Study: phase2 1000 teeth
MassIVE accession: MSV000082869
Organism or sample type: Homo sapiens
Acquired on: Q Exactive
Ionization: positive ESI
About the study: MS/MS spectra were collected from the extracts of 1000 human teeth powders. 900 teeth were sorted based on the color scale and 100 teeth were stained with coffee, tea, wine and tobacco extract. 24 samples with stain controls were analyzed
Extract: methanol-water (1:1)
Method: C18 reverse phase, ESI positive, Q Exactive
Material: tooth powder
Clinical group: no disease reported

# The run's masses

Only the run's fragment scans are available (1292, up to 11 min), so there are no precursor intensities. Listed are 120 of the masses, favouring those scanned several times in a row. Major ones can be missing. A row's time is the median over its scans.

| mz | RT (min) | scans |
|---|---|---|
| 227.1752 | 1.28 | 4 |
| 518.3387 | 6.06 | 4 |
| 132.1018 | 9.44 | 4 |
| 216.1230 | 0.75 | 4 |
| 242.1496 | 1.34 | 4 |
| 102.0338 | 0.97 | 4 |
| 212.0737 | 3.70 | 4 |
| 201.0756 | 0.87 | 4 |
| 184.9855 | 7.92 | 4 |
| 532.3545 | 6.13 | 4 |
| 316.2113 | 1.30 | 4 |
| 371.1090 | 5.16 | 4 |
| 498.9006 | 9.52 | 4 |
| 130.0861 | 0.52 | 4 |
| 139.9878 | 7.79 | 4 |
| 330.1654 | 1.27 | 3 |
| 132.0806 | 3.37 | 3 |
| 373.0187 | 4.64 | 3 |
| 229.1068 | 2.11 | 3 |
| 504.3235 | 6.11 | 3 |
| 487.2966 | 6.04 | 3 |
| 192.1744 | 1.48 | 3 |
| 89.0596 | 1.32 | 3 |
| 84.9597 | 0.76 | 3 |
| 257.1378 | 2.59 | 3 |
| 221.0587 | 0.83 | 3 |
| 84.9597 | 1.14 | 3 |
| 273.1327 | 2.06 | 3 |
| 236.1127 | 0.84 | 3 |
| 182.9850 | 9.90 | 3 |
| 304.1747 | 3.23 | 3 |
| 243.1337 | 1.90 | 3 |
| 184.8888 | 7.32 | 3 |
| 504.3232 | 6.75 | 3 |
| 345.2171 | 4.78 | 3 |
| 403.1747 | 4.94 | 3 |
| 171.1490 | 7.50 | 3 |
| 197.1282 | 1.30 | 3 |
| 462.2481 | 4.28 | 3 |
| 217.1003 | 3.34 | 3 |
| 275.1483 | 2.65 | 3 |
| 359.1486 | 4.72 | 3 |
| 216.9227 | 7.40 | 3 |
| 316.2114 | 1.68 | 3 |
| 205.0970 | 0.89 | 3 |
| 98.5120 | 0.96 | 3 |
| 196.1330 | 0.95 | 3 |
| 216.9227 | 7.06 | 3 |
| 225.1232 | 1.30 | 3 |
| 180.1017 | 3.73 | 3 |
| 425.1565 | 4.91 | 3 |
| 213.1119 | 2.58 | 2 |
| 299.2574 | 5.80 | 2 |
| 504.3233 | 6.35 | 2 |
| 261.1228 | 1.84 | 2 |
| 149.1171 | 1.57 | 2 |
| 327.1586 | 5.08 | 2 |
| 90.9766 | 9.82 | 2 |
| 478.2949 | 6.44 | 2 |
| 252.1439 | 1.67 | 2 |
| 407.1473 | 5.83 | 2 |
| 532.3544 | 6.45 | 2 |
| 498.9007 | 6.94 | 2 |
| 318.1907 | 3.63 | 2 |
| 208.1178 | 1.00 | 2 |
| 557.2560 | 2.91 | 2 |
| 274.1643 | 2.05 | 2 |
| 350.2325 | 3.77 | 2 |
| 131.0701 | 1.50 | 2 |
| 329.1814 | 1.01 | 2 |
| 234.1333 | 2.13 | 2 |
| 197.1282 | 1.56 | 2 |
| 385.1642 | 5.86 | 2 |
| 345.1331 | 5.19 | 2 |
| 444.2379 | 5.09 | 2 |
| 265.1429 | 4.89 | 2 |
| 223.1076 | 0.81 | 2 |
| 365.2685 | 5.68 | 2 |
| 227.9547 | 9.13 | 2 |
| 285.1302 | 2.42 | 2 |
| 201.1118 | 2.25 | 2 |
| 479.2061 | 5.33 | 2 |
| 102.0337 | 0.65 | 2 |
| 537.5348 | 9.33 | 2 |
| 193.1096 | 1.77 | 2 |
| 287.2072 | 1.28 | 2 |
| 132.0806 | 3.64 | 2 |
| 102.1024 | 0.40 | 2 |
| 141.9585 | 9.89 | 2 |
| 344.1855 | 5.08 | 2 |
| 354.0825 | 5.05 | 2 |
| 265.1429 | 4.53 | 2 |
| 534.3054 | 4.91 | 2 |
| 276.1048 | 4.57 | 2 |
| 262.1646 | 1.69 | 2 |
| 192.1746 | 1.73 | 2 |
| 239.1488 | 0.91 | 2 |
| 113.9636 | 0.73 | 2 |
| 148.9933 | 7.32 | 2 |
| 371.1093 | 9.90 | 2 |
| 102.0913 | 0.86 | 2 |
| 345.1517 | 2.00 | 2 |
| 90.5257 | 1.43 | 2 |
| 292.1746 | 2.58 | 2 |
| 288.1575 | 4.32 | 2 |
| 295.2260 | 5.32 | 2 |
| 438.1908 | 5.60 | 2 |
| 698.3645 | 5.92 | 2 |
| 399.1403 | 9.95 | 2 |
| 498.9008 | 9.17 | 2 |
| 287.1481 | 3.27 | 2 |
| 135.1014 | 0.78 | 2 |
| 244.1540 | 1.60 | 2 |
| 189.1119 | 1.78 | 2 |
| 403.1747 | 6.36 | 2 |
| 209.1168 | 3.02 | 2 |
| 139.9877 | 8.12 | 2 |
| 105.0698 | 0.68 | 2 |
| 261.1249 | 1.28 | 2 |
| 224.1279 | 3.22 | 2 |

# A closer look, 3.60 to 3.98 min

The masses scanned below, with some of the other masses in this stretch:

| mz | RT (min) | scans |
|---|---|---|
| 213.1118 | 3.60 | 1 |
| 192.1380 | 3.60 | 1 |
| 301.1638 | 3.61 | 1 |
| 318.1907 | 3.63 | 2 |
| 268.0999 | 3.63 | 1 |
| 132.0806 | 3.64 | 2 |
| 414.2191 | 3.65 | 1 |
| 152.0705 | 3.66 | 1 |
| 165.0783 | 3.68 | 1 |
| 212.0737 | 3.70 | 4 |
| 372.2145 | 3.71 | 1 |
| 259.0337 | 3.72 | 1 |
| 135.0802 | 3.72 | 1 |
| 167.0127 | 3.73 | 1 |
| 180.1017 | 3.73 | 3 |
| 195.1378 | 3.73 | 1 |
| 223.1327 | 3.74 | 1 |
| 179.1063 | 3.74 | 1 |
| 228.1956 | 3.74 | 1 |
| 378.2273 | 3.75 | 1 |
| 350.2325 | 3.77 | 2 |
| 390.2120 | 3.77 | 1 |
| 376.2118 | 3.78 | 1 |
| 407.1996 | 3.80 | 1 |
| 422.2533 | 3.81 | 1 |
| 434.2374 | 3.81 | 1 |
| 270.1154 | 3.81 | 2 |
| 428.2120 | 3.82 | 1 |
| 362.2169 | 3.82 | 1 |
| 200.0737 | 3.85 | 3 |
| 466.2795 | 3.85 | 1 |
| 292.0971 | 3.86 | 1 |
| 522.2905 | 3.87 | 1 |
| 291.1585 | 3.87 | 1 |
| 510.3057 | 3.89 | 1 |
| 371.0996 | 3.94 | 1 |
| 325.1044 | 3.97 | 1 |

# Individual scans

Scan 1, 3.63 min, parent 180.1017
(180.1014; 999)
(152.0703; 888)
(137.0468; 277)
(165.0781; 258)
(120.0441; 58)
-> Tentatively ethyl 4-(methylamino)benzoate, CCOC(=O)c1ccc(NC)cc1 (C10H13NO2, [M+H]+). Confidence 0.54. Class: Benzene and substituted derivatives.
Candidates for C10H13NO2 [M+H]+, with the chance of each:
  ethyl 4-(methylamino)benzoate, CCOC(=O)c1ccc(NC)cc1: 0.54
  something else: 0.46
Fragment ions:
  180.1014 = C10H14NO2+ precursor
  165.0781 = C9H11NO2+•
  152.0703 = C8H10NO2+ loss of C2H4
  137.0468 = C7H7NO2+•
  120.0441 = C7H6NO+ loss of C3H8O

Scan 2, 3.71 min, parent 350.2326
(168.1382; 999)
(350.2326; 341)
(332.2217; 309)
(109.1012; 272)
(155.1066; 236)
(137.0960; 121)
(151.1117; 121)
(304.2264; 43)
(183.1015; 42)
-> Composition C20H32NO4+; not identified further. Confidence 1.00.
Fragment ions:
  350.2326 = C20H32NO4+ precursor
  332.2217 = C20H30NO3+ loss of H2O
  304.2264 = C19H30NO2+ loss of CH2O2
  183.1015 = C10H15O3+
  168.1382 = C10H18NO+
  155.1066 = C9H15O2+
  151.1117 = C10H15O+
  137.0960 = C9H13O+
  109.1012 = C8H13+

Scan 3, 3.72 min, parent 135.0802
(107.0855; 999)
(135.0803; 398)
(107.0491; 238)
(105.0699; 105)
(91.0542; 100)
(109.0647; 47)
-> Composition C9H11O+; not identified further. Confidence 1.00. Class: Benzene and substituted derivatives.
Fragment ions:
  135.0803 = C9H11O+ precursor
  109.0647 = C7H9O+ loss of C2H2
  107.0855 = C8H11+ loss of CO
  107.0491 = C7H7O+ loss of C2H4
  105.0699 = C8H9+ loss of CH2O
  91.0542 = C7H7+ loss of C2H4O

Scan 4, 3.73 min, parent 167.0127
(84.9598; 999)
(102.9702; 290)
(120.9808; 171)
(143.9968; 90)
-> Reads as inorganic or metal-containing ion. Confidence 0.80.

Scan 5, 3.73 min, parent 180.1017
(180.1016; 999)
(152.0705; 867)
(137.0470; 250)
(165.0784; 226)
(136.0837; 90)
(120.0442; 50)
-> Tentatively ethyl 4-(methylamino)benzoate, CCOC(=O)c1ccc(NC)cc1 (C10H13NO2, [M+H]+). Confidence 0.54. Class: Benzene and substituted derivatives.
Candidates for C10H13NO2 [M+H]+, with the chance of each:
  ethyl 4-(methylamino)benzoate, CCOC(=O)c1ccc(NC)cc1: 0.54
  something else: 0.46
Fragment ions:
  180.1016 = C10H14NO2+ precursor
  165.0784 = C9H11NO2+•
  152.0705 = C8H10NO2+ loss of C2H4
  137.0470 = C7H7NO2+•
  120.0442 = C7H6NO+ loss of C3H8O

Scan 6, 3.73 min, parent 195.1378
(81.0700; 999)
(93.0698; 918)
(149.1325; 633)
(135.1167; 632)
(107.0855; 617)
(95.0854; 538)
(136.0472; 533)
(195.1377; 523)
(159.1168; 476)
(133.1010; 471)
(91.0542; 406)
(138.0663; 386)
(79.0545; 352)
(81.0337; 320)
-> Composition C12H19O2+; not identified further. Confidence 1.00.
Fragment ions:
  195.1377 = C12H19O2+ precursor
  159.1168 = C12H15+ loss of 2 H2O
  149.1325 = C11H17+ loss of CH2O2
  135.1167 = C10H15+ loss of C2H4O2
  133.1010 = C10H13+ loss of C2H6O2
  107.0855 = C8H11+ loss of C4H8O2
  95.0854 = C7H11+
  93.0698 = C7H9+
  91.0542 = C7H7+
  81.0700 = C6H9+
  81.0337 = C5H5O+
  79.0545 = C6H7+

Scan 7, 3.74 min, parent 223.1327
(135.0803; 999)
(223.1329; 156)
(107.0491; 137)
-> Composition C13H19O3+; not identified further. Confidence 1.00.
Fragment ions:
  223.1329 = C13H19O3+ precursor
  135.0803 = C9H11O+ loss of C4H8O2
  107.0491 = C7H7O+

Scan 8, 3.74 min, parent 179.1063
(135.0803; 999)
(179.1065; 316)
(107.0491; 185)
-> Composition C11H15O2+; not identified further. Confidence 0.99.
Candidates for C11H14O2 [M+H]+, with the chance of each:
  3-(4-hydroxyphenyl)-3-methylbutanal, CC(C)(CC=O)c1ccc(O)cc1: 0.21
  2,4,4-trimethyl-1,3-benzodioxine, CC1Oc2ccccc2C(C)(C)O1: 0.03
  something else: 0.76
Fragment ions:
  179.1065 = C11H15O2+ precursor
  135.0803 = C9H11O+ loss of C2H4O
  107.0491 = C7H7O+ loss of C4H8O

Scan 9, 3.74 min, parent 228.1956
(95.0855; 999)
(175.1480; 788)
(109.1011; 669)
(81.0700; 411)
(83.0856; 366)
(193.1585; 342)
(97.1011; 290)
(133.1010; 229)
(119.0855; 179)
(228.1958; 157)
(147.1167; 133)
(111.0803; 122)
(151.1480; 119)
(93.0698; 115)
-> Composition C13H26NO2+; not identified further. Confidence 1.00. Class: Fatty Acyls.
Fragment ions:
  228.1958 = C13H26NO2+ precursor
  193.1585 = C13H21O+ loss of H2O + NH3
  175.1480 = C13H19+ loss of 2 H2O + NH3
  151.1480 = C11H19+ loss of C2H7NO2
  147.1167 = C11H15+
  133.1010 = C10H13+
  119.0855 = C9H11+
  111.0803 = C7H11O+
  109.1011 = C8H13+
  97.1011 = C7H13+
  95.0855 = C7H11+
  93.0698 = C7H9+
  83.0856 = C6H11+
  81.0700 = C6H9+

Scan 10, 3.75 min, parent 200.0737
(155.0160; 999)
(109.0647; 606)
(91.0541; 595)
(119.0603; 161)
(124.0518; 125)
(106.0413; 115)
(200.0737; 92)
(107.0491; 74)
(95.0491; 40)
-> Composition C9H14NO2S+; not identified further. Confidence 1.00. Class: Benzene and substituted derivatives.
Fragment ions:
  200.0737 = C9H14NO2S+ precursor
  155.0160 = C7H7O2S+ loss of C2H7N
  124.0518 = C7H8O2+•
  109.0647 = C7H9O+ loss of C2H5NOS
  107.0491 = C7H7O+ loss of C2H7NOS
  106.0413 = C7H6O+•
  95.0491 = C6H7O+
  91.0541 = C7H7+

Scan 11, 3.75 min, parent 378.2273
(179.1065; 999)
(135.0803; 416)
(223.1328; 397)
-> Likely CC(C)(c1ccc(OCCO)cc1)c1ccc(OCCOCCO)cc1 (C21H28O5, [M+NH4]+). Confidence 0.81. Class: Benzene and substituted derivatives.
Candidates for C21H28O5 [M+NH4]+, with the chance of each:
  CC(C)(c1ccc(OCCO)cc1)c1ccc(OCCOCCO)cc1: 0.81
  something else: 0.19
Fragment ions:
  223.1328 = C13H19O3+ (*C(C)(C)c1ccc(OCCOCCO)cc1)
  179.1065 = C11H15O2+ (*C(C)(C)c1ccc(OCCO)cc1)
  135.0803 = C9H11O+

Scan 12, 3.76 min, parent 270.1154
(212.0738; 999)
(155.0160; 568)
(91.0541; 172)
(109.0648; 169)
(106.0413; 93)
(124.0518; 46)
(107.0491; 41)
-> C13H20NO3S+; most likely C13H19NO3S as [M+H]+. No structure assigned. Confidence 0.91. Class: Benzene and substituted derivatives.
Fragment ions:
  212.0738 = C10H14NO2S+ loss of C3H6O
  155.0160 = C7H7O2S+
  109.0648 = C7H9O+
  107.0491 = C7H7O+
  91.0541 = C7H7+

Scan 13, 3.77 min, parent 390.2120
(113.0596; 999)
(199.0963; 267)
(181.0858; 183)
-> C18H32NO8+; most likely C18H28O8 as [M+NH4]+. No structure assigned. Confidence 0.99. Class: Carboxylic acids and derivatives.
Candidates for C18H28O8 [M+NH4]+, with the chance of each:
  C=C(C)C(=O)OCCOCCOCCOC(=O)C1CCCCC1C(=O)O (in silico): 0.08
  C=C(C)C(=O)OCCOCCOCCOC(=O)C1CCC(C(=O)O)CC1 (in silico): 0.08
  something else: 0.84
Fragment ions:
  199.0963 = C10H15O4+
  181.0858 = C10H13O3+
  113.0596 = C6H9O2+

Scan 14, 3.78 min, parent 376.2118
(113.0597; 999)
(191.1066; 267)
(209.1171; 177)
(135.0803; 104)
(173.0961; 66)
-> Composition C21H30NO5+; not identified further. Confidence 1.00. Class: Benzene and substituted derivatives.
Fragment ions:
  209.1171 = C12H17O3+
  191.1066 = C12H15O2+
  173.0961 = C12H13O+
  135.0803 = C9H11O+
  113.0597 = C6H9O2+

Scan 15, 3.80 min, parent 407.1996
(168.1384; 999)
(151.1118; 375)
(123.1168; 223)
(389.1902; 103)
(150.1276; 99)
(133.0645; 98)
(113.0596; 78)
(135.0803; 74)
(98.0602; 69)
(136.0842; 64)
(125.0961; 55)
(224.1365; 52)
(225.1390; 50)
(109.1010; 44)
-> Mass differences fit H2O to 389.1902. Tentative formulas, best first: C21H31N2O4S+, score 0.59; C15H32N2NaO9+, score 0.09. If right, neutral C21H30N2O4S, [M+H]+. If C21H31N2O4S+: assigned ions: 389.1902 C21H29N2O3S+, 225.1390 C15H17N2+, 168.1384 C10H18NO+, 151.1118 C10H15O+, 150.1276 C10H16N+, 135.0803 C9H11O+, 133.0645 C9H9O+, 125.0961 C8H13O+, 123.1168 C9H15+, 113.0596 C6H9O2+, 109.1010 C8H13+, 98.0602 C5H8NO+. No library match.

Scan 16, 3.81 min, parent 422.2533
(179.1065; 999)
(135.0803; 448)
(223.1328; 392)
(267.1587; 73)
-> Composition C23H36NO6+; not identified further. Confidence 1.00. Class: Benzene and substituted derivatives.
Fragment ions:
  267.1587 = C15H23O4+
  223.1328 = C13H19O3+
  179.1065 = C11H15O2+
  135.0803 = C9H11O+

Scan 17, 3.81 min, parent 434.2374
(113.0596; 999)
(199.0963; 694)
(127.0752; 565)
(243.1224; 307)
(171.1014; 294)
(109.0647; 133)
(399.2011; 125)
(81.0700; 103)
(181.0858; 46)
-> C20H36NO9+; most likely C20H32O9 as [M+NH4]+. No structure assigned. Confidence 0.93. Class: Carboxylic acids and derivatives.
Fragment ions:
  399.2011 = C20H31O8+ loss of H2O + NH3
  243.1224 = C12H19O5+
  199.0963 = C10H15O4+
  181.0858 = C10H13O3+
  171.1014 = C9H15O3+
  127.0752 = C7H11O2+
  113.0596 = C6H9O2+
  109.0647 = C7H9O+
  81.0700 = C6H9+

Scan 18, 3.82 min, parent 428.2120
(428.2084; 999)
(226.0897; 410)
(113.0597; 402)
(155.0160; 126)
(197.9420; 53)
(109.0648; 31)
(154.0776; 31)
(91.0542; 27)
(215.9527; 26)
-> Small ions: 113.0597 C6H9O2+, 109.0648 C7H9O+, 91.0542 C7H7+. No confident formula. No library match.

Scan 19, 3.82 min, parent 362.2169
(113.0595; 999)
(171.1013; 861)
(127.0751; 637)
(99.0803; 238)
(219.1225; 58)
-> Composition C17H32NO7+; not identified further. Confidence 1.00.
Fragment ions:
  219.1225 = C10H19O5+
  171.1013 = C9H15O3+
  127.0751 = C7H11O2+
  113.0595 = C6H9O2+
  99.0803 = C6H11O+

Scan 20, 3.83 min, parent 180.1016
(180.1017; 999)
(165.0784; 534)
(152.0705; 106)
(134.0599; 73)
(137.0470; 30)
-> Tentatively ethyl 4-(methylamino)benzoate, CCOC(=O)c1ccc(NC)cc1 (C10H13NO2, [M+H]+). Confidence 0.62. Class: Benzene and substituted derivatives.
Candidates for C10H13NO2 [M+H]+, with the chance of each:
  ethyl 4-(methylamino)benzoate, CCOC(=O)c1ccc(NC)cc1: 0.62
  methyl 4-(dimethylamino)benzoate, COC(=O)c1ccc(N(C)C)cc1: 0.04
  something else: 0.34
Fragment ions:
  180.1017 = C10H14NO2+ precursor
  165.0784 = C9H11NO2+•
  152.0705 = C8H10NO2+ loss of C2H4
  134.0599 = C8H8NO+ loss of C2H6O

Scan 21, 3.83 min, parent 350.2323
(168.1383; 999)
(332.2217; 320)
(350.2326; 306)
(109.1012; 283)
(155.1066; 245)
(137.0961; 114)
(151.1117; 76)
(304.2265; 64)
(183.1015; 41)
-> Composition C20H32NO4+; not identified further. Confidence 1.00.
Fragment ions:
  350.2326 = C20H32NO4+ precursor
  332.2217 = C20H30NO3+ loss of H2O
  304.2265 = C19H30NO2+ loss of CH2O2
  183.1015 = C10H15O3+
  168.1383 = C10H18NO+
  155.1066 = C9H15O2+
  151.1117 = C10H15O+
  137.0961 = C9H13O+
  109.1012 = C8H13+

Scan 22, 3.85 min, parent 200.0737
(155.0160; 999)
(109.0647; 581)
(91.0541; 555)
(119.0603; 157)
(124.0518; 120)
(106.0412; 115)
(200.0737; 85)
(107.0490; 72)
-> Composition C9H14NO2S+; not identified further. Confidence 1.00. Class: Benzene and substituted derivatives.
Fragment ions:
  200.0737 = C9H14NO2S+ precursor
  155.0160 = C7H7O2S+ loss of C2H7N
  124.0518 = C7H8O2+•
  109.0647 = C7H9O+ loss of C2H5NOS
  107.0490 = C7H7O+ loss of C2H7NOS
  106.0412 = C7H6O+•
  91.0541 = C7H7+

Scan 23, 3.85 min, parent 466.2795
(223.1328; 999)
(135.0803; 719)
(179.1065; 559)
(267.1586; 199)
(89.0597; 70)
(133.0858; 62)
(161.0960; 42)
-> Composition C25H40NO7+; not identified further. Confidence 1.00. Class: Benzene and substituted derivatives.
Fragment ions:
  267.1586 = C15H23O4+
  223.1328 = C13H19O3+
  179.1065 = C11H15O2+
  161.0960 = C11H13O+
  135.0803 = C9H11O+

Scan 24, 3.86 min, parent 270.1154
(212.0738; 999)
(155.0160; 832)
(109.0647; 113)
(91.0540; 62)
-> C13H20NO3S+; most likely C13H19NO3S as [M+H]+. No structure assigned. Confidence 0.91. Class: Benzene and substituted derivatives.
Fragment ions:
  212.0738 = C10H14NO2S+ loss of C3H6O
  155.0160 = C7H7O2S+
  109.0647 = C7H9O+
  91.0540 = C7H7+

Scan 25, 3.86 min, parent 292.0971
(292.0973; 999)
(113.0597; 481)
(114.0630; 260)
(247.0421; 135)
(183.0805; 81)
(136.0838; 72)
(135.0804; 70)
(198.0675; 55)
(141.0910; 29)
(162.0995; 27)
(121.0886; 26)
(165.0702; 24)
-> Comes out with scan 12, and the two masses fit one molecule, C13H19NO3S, as [M+H]+ there and [M+Na]+ here. Without that clue: Small ions: 165.0702 C13H9+, 141.0910 C8H13O2+, 135.0804 C9H11O+, 113.0597 C6H9O2+. No confident formula. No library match.

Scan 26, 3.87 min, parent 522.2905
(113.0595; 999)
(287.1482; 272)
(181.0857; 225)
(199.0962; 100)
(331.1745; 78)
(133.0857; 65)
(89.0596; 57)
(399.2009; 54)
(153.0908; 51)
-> C24H44NO11+; most likely C24H40O11 as [M+NH4]+. No structure assigned. Confidence 0.87. Class: Carboxylic acids and derivatives.
Fragment ions:
  331.1745 = C16H27O7+
  287.1482 = C14H23O6+
  199.0962 = C10H15O4+
  181.0857 = C10H13O3+
  153.0908 = C9H13O2+
  133.0857 = C6H13O3+
  113.0595 = C6H9O2+
  89.0596 = C4H9O2+

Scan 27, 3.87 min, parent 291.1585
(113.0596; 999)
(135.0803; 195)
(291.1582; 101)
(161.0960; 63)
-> Best ion formula, uncertain: C17H23O4+. The call may need more than this one scan. Confidence 0.54.
Fragment ions:
  291.1582 = C17H23O4+ precursor
  161.0960 = C11H13O+
  135.0803 = C9H11O+
  113.0596 = C6H9O2+

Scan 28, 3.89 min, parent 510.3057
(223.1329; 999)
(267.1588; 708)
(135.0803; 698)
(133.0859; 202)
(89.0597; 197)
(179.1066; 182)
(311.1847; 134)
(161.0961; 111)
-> Composition C27H44NO8+; not identified further. Confidence 0.98. Class: Benzene and substituted derivatives.
Fragment ions:
  311.1847 = C17H27O5+
  267.1588 = C15H23O4+
  223.1329 = C13H19O3+
  179.1066 = C11H15O2+
  161.0961 = C11H13O+
  135.0803 = C9H11O+

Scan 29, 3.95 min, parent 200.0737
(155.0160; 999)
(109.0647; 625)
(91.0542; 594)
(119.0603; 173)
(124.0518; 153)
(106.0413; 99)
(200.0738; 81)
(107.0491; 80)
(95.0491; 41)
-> Composition C9H14NO2S+; not identified further. Confidence 1.00. Class: Benzene and substituted derivatives.
Fragment ions:
  200.0738 = C9H14NO2S+ precursor
  155.0160 = C7H7O2S+ loss of C2H7N
  124.0518 = C7H8O2+•
  109.0647 = C7H9O+ loss of C2H5NOS
  107.0491 = C7H7O+ loss of C2H7NOS
  95.0491 = C6H7O+
  91.0542 = C7H7+

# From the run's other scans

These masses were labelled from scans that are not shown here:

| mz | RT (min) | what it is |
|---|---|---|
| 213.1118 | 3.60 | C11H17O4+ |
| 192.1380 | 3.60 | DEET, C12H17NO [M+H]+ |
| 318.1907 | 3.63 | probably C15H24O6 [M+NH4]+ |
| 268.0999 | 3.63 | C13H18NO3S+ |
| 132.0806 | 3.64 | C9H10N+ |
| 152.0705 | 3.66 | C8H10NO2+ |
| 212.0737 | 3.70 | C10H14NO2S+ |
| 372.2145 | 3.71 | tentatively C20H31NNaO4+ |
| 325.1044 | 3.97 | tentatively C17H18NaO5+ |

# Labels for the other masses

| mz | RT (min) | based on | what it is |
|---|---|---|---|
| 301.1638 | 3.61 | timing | probably [M+H]+ of the molecule that gives 318.1907 (C15H24O6) |
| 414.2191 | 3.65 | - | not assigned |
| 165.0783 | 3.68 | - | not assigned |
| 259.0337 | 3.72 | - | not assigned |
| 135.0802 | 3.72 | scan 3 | C9H11O+ |
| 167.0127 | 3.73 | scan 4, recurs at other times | probably an inorganic or metal-containing ion (perhaps background, or a peak's tail) |
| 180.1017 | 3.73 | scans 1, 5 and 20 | tentatively ethyl 4-(methylamino)benzoate, C10H13NO2 [M+H]+ |
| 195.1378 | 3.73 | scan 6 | C12H19O2+ |
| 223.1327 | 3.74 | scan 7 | C13H19O3+ |
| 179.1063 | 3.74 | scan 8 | C11H15O2+ |
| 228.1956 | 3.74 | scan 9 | C13H26NO2+ |
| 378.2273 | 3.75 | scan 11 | likely CC(C)(c1ccc(OCCO)cc1)c1ccc(OCCOCCO)cc1, C21H28O5 [M+NH4]+, usually a lab contaminant |
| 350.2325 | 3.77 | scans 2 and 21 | C20H32NO4+ |
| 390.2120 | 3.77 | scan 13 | probably C18H28O8 [M+NH4]+ |
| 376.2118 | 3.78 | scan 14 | C21H30NO5+ |
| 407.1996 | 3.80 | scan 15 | not assigned |
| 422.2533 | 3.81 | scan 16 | C23H36NO6+ |
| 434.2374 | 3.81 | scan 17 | probably C20H32O9 [M+NH4]+ |
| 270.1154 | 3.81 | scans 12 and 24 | probably C13H19NO3S [M+H]+ |
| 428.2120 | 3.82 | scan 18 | not assigned |
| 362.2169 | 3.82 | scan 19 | C17H32NO7+ |
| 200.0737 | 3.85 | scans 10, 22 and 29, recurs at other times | C9H14NO2S+ (perhaps background, or a peak's tail) |
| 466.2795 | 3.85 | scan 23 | C25H40NO7+ |
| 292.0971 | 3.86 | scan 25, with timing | probably [M+Na]+ of the molecule that gives 270.1154 (C13H19NO3S) |
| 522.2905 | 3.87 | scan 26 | probably C24H40O11 [M+NH4]+ |
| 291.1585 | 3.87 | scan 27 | tentatively C17H23O4+ |
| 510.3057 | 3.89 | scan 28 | C27H44NO8+ |
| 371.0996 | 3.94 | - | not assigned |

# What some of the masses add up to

- At 3.63 min, 2 masses probably come from one molecule, C15H24O6: 318.1907 [M+NH4]+ and 301.1638 [M+H]+.
- At 3.81 min, 2 masses probably come from one molecule, C13H19NO3S: 270.1154 [M+H]+ and 292.0971 [M+Na]+.